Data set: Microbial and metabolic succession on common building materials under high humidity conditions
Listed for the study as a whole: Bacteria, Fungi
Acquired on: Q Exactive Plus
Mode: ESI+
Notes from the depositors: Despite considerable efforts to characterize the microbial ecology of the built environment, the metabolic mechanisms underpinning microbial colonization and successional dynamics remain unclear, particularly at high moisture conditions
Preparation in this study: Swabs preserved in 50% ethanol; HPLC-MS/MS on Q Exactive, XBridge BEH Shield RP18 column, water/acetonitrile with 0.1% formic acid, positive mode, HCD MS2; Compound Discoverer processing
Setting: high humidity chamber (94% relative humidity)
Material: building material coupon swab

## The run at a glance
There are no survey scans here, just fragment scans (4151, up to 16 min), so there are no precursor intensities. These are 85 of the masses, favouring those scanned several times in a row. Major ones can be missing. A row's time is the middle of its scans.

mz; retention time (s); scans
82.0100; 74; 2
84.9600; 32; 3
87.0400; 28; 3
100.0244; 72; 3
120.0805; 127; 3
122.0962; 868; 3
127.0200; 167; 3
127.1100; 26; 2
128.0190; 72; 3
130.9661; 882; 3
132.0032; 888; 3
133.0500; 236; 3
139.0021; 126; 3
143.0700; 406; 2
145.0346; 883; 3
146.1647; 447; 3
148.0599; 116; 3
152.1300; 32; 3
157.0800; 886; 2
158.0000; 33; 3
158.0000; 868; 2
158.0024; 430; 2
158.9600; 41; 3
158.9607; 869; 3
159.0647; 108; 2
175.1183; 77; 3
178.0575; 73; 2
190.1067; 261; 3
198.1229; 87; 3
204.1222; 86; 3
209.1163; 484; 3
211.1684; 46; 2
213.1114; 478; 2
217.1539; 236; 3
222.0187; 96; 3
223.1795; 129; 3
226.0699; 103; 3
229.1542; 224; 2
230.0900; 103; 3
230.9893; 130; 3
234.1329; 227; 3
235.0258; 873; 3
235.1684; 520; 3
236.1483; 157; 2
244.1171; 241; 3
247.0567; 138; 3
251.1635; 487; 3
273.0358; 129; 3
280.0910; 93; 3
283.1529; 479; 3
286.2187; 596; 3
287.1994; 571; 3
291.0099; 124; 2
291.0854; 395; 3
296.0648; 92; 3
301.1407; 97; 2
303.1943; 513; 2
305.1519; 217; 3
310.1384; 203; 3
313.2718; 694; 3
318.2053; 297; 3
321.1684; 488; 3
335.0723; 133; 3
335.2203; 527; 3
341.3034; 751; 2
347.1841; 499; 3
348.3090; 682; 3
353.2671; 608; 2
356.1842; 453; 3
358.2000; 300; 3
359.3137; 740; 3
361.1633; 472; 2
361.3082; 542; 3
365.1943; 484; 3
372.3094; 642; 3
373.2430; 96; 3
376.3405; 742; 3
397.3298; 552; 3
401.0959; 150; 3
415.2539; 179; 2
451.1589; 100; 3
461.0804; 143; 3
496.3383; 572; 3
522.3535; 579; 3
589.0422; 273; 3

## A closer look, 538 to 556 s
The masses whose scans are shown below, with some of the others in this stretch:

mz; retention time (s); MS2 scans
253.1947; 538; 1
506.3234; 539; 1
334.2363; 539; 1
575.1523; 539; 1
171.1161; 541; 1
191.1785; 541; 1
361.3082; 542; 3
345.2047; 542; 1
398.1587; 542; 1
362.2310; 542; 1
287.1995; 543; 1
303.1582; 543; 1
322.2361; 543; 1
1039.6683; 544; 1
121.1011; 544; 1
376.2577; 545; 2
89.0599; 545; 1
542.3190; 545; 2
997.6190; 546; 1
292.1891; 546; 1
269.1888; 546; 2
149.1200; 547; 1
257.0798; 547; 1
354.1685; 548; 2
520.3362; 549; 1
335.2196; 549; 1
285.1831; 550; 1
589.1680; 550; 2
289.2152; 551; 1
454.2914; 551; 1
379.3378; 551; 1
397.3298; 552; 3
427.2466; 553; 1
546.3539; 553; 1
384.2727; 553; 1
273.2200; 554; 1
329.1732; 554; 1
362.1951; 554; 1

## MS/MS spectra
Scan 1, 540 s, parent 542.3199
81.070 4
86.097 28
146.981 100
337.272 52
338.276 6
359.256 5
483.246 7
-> Probably LPC 18:2, C26H50NO7P, as [M+Na]+.
Peaks:
  m/z 81.070 C6H9+
  m/z 86.097 C5H12N+
  m/z 146.981 C2H5NaO4P+
  m/z 337.272 C19H38NaO3+
  m/z 483.246 C23H41NaO7P+ loss of C3H9N

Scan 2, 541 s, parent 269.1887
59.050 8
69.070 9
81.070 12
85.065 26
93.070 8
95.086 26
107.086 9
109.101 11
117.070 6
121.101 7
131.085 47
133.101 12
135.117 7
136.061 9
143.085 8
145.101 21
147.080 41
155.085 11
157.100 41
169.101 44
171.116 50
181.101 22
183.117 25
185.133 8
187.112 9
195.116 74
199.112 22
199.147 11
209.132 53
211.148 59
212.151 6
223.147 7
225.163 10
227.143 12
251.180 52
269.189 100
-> Ion formula C19H25O+; adduct and structure open.
Peaks:
  m/z 59.050 C3H7O+
  m/z 69.070 C5H9+
  m/z 81.070 C6H9+
  m/z 85.065 C5H9O+
  m/z 93.070 C7H9+
  m/z 95.086 C7H11+
  m/z 107.086 C8H11+
  m/z 109.101 C8H13+
  m/z 117.070 C9H9+
  m/z 121.101 C9H13+
  m/z 131.085 C10H11+
  m/z 133.101 C10H13+
  m/z 135.117 C10H15+
  m/z 143.085 C11H11+
  m/z 145.101 C11H13+
  m/z 147.080 C10H11O+
  m/z 155.085 C12H11+
  m/z 157.100 C12H13+
  m/z 169.101 C13H13+
  m/z 171.116 C13H15+ loss of C6H10O
  m/z 181.101 C14H13+ loss of C5H12O
  m/z 183.117 C14H15+ loss of C5H10O
  m/z 185.133 C14H17+ loss of C5H8O
  m/z 187.112 C13H15O+ loss of C6H10
  m/z 195.116 C15H15+ loss of C4H10O
  m/z 199.112 C14H15O+ loss of C5H10
  m/z 199.147 C15H19+ loss of C4H6O
  m/z 209.132 C16H17+ loss of C3H8O
  m/z 211.148 C16H19+ loss of C3H6O
  m/z 225.163 C17H21+ loss of C2H4O
  m/z 227.143 C16H19O+ loss of C3H6
  m/z 251.180 C19H23+ loss of H2O
  m/z 269.189 C19H25O+ precursor

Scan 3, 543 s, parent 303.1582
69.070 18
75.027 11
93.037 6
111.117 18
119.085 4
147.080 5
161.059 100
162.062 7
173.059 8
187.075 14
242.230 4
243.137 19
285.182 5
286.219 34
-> Ion formula C18H23O4+; adduct and structure open.
Peaks:
  m/z 69.070 C5H9+
  m/z 111.117 C8H15+
  m/z 119.085 C9H11+
  m/z 147.080 C10H11O+
  m/z 161.059 C10H9O2+
  m/z 173.059 C11H9O2+
  m/z 187.075 C12H11O2+
  m/z 243.137 C16H19O2+ loss of C2H4O2

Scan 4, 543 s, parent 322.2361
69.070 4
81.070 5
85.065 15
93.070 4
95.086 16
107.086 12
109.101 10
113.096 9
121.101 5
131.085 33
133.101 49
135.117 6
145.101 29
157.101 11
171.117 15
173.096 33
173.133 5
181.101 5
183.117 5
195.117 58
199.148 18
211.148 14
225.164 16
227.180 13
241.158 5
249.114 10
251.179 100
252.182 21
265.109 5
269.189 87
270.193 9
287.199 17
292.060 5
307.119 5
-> C19H32NO3+; most likely C19H28O3 as [M+NH4]+. No structure assigned.
Structure candidates for C19H28O3 [M+NH4]+, most likely first:
  35% 7a hydroxy dhea, CC12CCC3C(C(O)C=C4CC(O)CCC43C)C1CCC2=O
  6% CC12CCC3C(CC=C4C(O)CCCC43CO)C1CCC2=O
  5% CC12CCC3C(CC(O)C4=CCCCC43CO)C1CCC2=O
  4% CC12CC(O)C3C(CC=C4CC(O)CCC43C)C1CCC2=O
  50% none of these
Peaks:
  m/z 69.070 C5H9+
  m/z 81.070 C6H9+
  m/z 85.065 C5H9O+
  m/z 93.070 C7H9+
  m/z 95.086 C7H11+
  m/z 107.086 C8H11+
  m/z 109.101 C8H13+
  m/z 113.096 C7H13O+
  m/z 121.101 C9H13+
  m/z 131.085 C10H11+
  m/z 133.101 C10H13+
  m/z 135.117 C10H15+
  m/z 145.101 C11H13+
  m/z 157.101 C12H13+
  m/z 171.117 C13H15+
  m/z 173.096 C12H13O+
  m/z 173.133 C13H17+
  m/z 211.148 C16H19+
  m/z 225.164 C17H21+
  m/z 227.180 C17H23+
  m/z 241.158 C17H21O+
  m/z 251.179 C19H23+
  m/z 269.189 C19H25O+ loss of 2 H2O + NH3

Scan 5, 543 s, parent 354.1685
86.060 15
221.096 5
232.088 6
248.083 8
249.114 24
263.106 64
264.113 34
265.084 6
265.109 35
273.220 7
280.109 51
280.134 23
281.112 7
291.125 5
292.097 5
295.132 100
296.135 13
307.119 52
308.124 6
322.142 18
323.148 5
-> Ion formula C21H24NO4+; adduct and structure open. Likely class: Aporphines.
Peaks:
  m/z 86.060 C4H8NO+
  m/z 221.096 C16H13O+
  m/z 249.114 C17H15NO+•
  m/z 263.106 C18H15O2+ loss of C3H9NO2
  m/z 264.113 C18H16O2+•
  m/z 265.109 C17H15NO2+•
  m/z 280.109 C18H16O3+•
  m/z 280.134 C18H18NO2+ loss of C3H6O2
  m/z 292.097 C18H14NO3+
  m/z 295.132 C19H19O3+ loss of C2H5NO
  m/z 307.119 C19H17NO3+•

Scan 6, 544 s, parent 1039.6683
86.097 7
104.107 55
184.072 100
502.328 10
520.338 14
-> Appears at about the same time as scan 1, and the two masses fit one molecule, C26H50NO7P, as [M+Na]+ there and [2M+H]+ here. The ion is then C52H101N2O14P2+.
Peaks:
  m/z 86.097 C5H12N+
  m/z 104.107 C5H14NO+
  m/z 184.072 C5H15NO4P+
  m/z 502.328 C26H49NO6P+

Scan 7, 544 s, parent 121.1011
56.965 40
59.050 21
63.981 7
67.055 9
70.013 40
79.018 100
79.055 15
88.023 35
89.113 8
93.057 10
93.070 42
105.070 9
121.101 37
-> Ion formula probably C9H13+. This ion alone may not settle the call. Much of the strong signal is not assigned to this ion.

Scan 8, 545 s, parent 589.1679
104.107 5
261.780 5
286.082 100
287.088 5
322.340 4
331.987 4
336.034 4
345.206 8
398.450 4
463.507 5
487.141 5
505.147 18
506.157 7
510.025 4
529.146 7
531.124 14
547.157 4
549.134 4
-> Ion formula probably C32H29O11+. This ion alone may not settle the call.
Peaks:
  m/z 286.082 C16H14O5+•
  m/z 487.141 C28H23O8+
  m/z 505.147 C28H25O9+ loss of C4H4O2
  m/z 547.157 C30H27O10+ loss of C2H2O

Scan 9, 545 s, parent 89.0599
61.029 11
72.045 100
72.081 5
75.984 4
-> Ion formula probably C4H9O2+. May be an in-source fragment. Much of the strong signal is not assigned to this ion.

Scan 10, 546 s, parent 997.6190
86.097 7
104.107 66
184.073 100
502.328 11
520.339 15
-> Small ions: 104.107 C5H14NO+, 86.097 C5H12N+. Commonly read as 104.107 (choline), though other structures fit. No confident formula. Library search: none.

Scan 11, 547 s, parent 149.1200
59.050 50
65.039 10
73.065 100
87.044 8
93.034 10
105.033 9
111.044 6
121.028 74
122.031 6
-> No confident formula. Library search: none.

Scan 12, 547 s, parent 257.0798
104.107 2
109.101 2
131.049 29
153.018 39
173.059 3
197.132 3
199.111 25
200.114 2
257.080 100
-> Tentatively Pinocembrin, O=C1CC(c2ccccc2)Oc2cc(O)cc(O)c21 (C15H12O4, [M+H]+). Likely class: Flavonoids.
Structure candidates for C15H12O4 [M+H]+, most likely first:
  62% Pinocembrin, O=C1CC(c2ccccc2)Oc2cc(O)cc(O)c21
  8% Pinocembrin chalcone, O=C(C=Cc1ccccc1)c1c(O)cc(O)cc1O
  30% none of these
Peaks:
  m/z 131.049 C9H7O+
  m/z 153.018 C7H5O4+
  m/z 173.059 C11H9O2+ loss of C4H4O2
  m/z 257.080 C15H13O4+ precursor

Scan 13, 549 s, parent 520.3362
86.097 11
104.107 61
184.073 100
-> Elutes with scan 1, and the two masses fit one molecule, C26H50NO7P, as [M+Na]+ there and [M+H]+ here. LPC 18:2, C26H50NO7P, [M+H]+; lysophosphatidylcholine by its class-specific fragments.
Peaks:
  m/z 86.097 C5H12N+
  m/z 104.107 C5H14NO+
  m/z 184.073 C5H15NO4P+

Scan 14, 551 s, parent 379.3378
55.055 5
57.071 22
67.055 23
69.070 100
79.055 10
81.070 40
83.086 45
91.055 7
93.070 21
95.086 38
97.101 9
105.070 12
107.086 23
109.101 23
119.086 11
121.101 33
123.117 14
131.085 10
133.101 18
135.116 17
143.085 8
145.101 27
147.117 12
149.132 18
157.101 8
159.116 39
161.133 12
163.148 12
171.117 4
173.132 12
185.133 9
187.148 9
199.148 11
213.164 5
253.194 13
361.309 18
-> Small ions: 173.132 C13H17+, 163.148 C12H19+, 161.133 C12H17+, 159.116 C12H15+, 157.101 C12H13+, 149.132 C11H17+, 147.117 C11H15+, 145.101 C11H13+, 143.085 C11H11+, 135.116 C10H15+, 133.101 C10H13+, 131.085 C10H11+, 123.117 C9H15+, 121.101 C9H13+, 119.086 C9H11+, 109.101 C8H13+, 107.086 C8H11+, 105.070 C8H9+, 97.101 C7H13+, 95.086 C7H11+, 93.070 C7H9+, 91.055 C7H7+, 83.086 C6H11+, 81.070 C6H9+, 79.055 C6H7+, 69.070 C5H9+, 67.055 C5H7+, 57.071 C4H9+. Candidate ion formulas, none certain: C25H47S+ 0.44. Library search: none.

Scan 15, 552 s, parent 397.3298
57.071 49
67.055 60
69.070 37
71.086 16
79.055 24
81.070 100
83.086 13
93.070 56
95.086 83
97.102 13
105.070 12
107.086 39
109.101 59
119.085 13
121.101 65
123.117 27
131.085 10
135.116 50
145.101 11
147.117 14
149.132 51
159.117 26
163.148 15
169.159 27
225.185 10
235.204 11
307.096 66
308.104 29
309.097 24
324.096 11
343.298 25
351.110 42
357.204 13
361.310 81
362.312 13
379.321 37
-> Ion formula C24H45O4+; adduct and structure open.
Peaks:
  m/z 57.071 C4H9+
  m/z 67.055 C5H7+
  m/z 69.070 C5H9+
  m/z 71.086 C5H11+
  m/z 79.055 C6H7+
  m/z 81.070 C6H9+
  m/z 83.086 C6H11+
  m/z 93.070 C7H9+
  m/z 95.086 C7H11+
  m/z 97.102 C7H13+
  m/z 105.070 C8H9+
  m/z 107.086 C8H11+
  m/z 109.101 C8H13+
  m/z 119.085 C9H11+
  m/z 121.101 C9H13+
  m/z 123.117 C9H15+
  m/z 131.085 C10H11+
  m/z 135.116 C10H15+
  m/z 145.101 C11H13+
  m/z 147.117 C11H15+
  m/z 149.132 C11H17+
  m/z 159.117 C12H15+
  m/z 163.148 C12H19+
  m/z 169.159 C11H21O+
  m/z 225.185 C14H25O2+
  m/z 235.204 C16H27O+
  m/z 343.298 C24H39O+ loss of 3 H2O
  m/z 361.310 C24H41O2+ loss of 2 H2O
  m/z 379.321 C24H43O3+ loss of H2O

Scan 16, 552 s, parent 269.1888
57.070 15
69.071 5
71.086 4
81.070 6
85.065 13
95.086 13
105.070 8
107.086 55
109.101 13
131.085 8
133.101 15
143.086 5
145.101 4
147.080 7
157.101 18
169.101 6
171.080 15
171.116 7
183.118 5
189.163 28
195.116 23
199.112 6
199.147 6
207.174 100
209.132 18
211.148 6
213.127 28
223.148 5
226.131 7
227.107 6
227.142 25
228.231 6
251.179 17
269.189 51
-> Ion formula C19H25O+; adduct and structure open.
Structure candidates, most likely first:
  11% androst-5-ene-3,17-dione, CC12CCC3C(CC=C4CC(=O)CCC43C)C1CCC2=O as [M+H-H2O]+
  6% CC12CCC3C(=CC=C4C=CCCC43C)C1CCC2=O as [M+H]+
  83% none of these
Peaks:
  m/z 57.070 C4H9+
  m/z 69.071 C5H9+
  m/z 71.086 C5H11+
  m/z 81.070 C6H9+
  m/z 85.065 C5H9O+
  m/z 95.086 C7H11+
  m/z 105.070 C8H9+
  m/z 107.086 C8H11+
  m/z 109.101 C8H13+
  m/z 131.085 C10H11+
  m/z 133.101 C10H13+
  m/z 143.086 C11H11+
  m/z 145.101 C11H13+
  m/z 147.080 C10H11O+
  m/z 157.101 C12H13+
  m/z 169.101 C13H13+
  m/z 171.080 C12H11O+ loss of C7H14
  m/z 171.116 C13H15+ loss of C6H10O
  m/z 189.163 C14H21+ loss of C5H4O
  m/z 195.116 C15H15+ loss of C4H10O
  m/z 199.112 C14H15O+ loss of C5H10
  m/z 199.147 C15H19+ loss of C4H6O
  m/z 209.132 C16H17+ loss of C3H8O
  m/z 211.148 C16H19+ loss of C3H6O
  m/z 213.127 C15H17O+ loss of C4H8
  m/z 223.148 C17H19+ loss of C2H6O
  m/z 227.142 C16H19O+ loss of C3H6
  m/z 251.179 C19H23+ loss of H2O
  m/z 269.189 C19H25O+ precursor

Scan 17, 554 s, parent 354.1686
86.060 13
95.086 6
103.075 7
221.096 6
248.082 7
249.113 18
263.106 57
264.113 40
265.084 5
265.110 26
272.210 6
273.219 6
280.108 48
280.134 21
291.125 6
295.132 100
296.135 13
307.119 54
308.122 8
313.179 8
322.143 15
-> Ion formula C21H24NO4+; adduct and structure open. Likely class: Aporphines.
Peaks:
  m/z 86.060 C4H8NO+
  m/z 95.086 C7H11+
  m/z 103.075 C5H11O2+
  m/z 221.096 C16H13O+
  m/z 263.106 C18H15O2+ loss of C3H9NO2
  m/z 265.110 C17H15NO2+•
  m/z 280.108 C18H16O3+•
  m/z 280.134 C18H18NO2+ loss of C3H6O2
  m/z 295.132 C19H19O3+ loss of C2H5NO
  m/z 307.119 C19H17NO3+•
  m/z 322.143 C20H20NO3+ loss of CH4O

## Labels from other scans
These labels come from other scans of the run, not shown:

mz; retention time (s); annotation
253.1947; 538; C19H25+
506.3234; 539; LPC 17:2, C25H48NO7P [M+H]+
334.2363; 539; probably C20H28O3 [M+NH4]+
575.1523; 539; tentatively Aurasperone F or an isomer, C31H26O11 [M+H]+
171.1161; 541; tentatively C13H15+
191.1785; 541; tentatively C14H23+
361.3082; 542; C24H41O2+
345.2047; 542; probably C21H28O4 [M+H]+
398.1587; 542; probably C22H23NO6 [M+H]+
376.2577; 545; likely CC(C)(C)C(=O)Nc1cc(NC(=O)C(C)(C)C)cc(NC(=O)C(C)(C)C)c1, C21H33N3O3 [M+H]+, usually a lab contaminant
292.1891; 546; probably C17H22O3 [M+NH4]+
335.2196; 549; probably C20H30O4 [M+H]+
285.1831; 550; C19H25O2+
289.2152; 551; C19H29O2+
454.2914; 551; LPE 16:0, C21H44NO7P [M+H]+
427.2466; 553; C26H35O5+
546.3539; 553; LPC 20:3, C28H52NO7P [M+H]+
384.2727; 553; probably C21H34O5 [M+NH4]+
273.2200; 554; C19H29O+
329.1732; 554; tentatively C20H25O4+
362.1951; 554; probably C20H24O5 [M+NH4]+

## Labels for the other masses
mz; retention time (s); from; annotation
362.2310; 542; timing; probably [M+NH4]+ of the molecule that gives 345.2047 (C21H28O4)
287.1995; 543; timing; probably [M+H-H2O]+ of the molecule that gives 322.2361 (C19H28O3)
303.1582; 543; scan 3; C18H23O4+
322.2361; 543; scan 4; probably C19H28O3 [M+NH4]+
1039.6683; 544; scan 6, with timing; probably [2M+H]+ of the molecule that gives 520.3362 (LPC 18:2)
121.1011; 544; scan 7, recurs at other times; tentatively C9H13+ (the spectrum may be mixed) (perhaps background, or a peak's tail)
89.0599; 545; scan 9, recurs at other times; tentatively C4H9O2+ (the spectrum may be mixed) (perhaps background, or a peak's tail)
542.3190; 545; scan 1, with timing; probably [M+Na]+ of the molecule that gives 520.3362 (LPC 18:2)
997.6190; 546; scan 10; not assigned
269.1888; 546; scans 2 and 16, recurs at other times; C19H25O+ (perhaps background, or a peak's tail)
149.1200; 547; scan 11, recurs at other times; not assigned (perhaps background, or a peak's tail)
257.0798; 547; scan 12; tentatively Pinocembrin, C15H12O4 [M+H]+
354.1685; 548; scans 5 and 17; C21H24NO4+
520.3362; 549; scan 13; LPC 18:2, C26H50NO7P [M+H]+
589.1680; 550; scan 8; tentatively C32H29O11+
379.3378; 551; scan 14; not assigned
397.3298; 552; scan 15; C24H45O4+

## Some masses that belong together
- At 542 s, 2 masses probably come from one molecule, C21H28O4: 345.2047 [M+H]+ and 362.2310 [M+NH4]+.
- At 543 s, 2 masses probably come from one molecule, C19H28O3: 322.2361 [M+NH4]+ and 287.1995 [M+H-H2O]+.
- At 549 s, 3 masses probably come from one molecule, LPC 18:2 (C26H50NO7P): 520.3362 [M+H]+, 542.3190 [M+Na]+ and 1039.6683 [2M+H]+.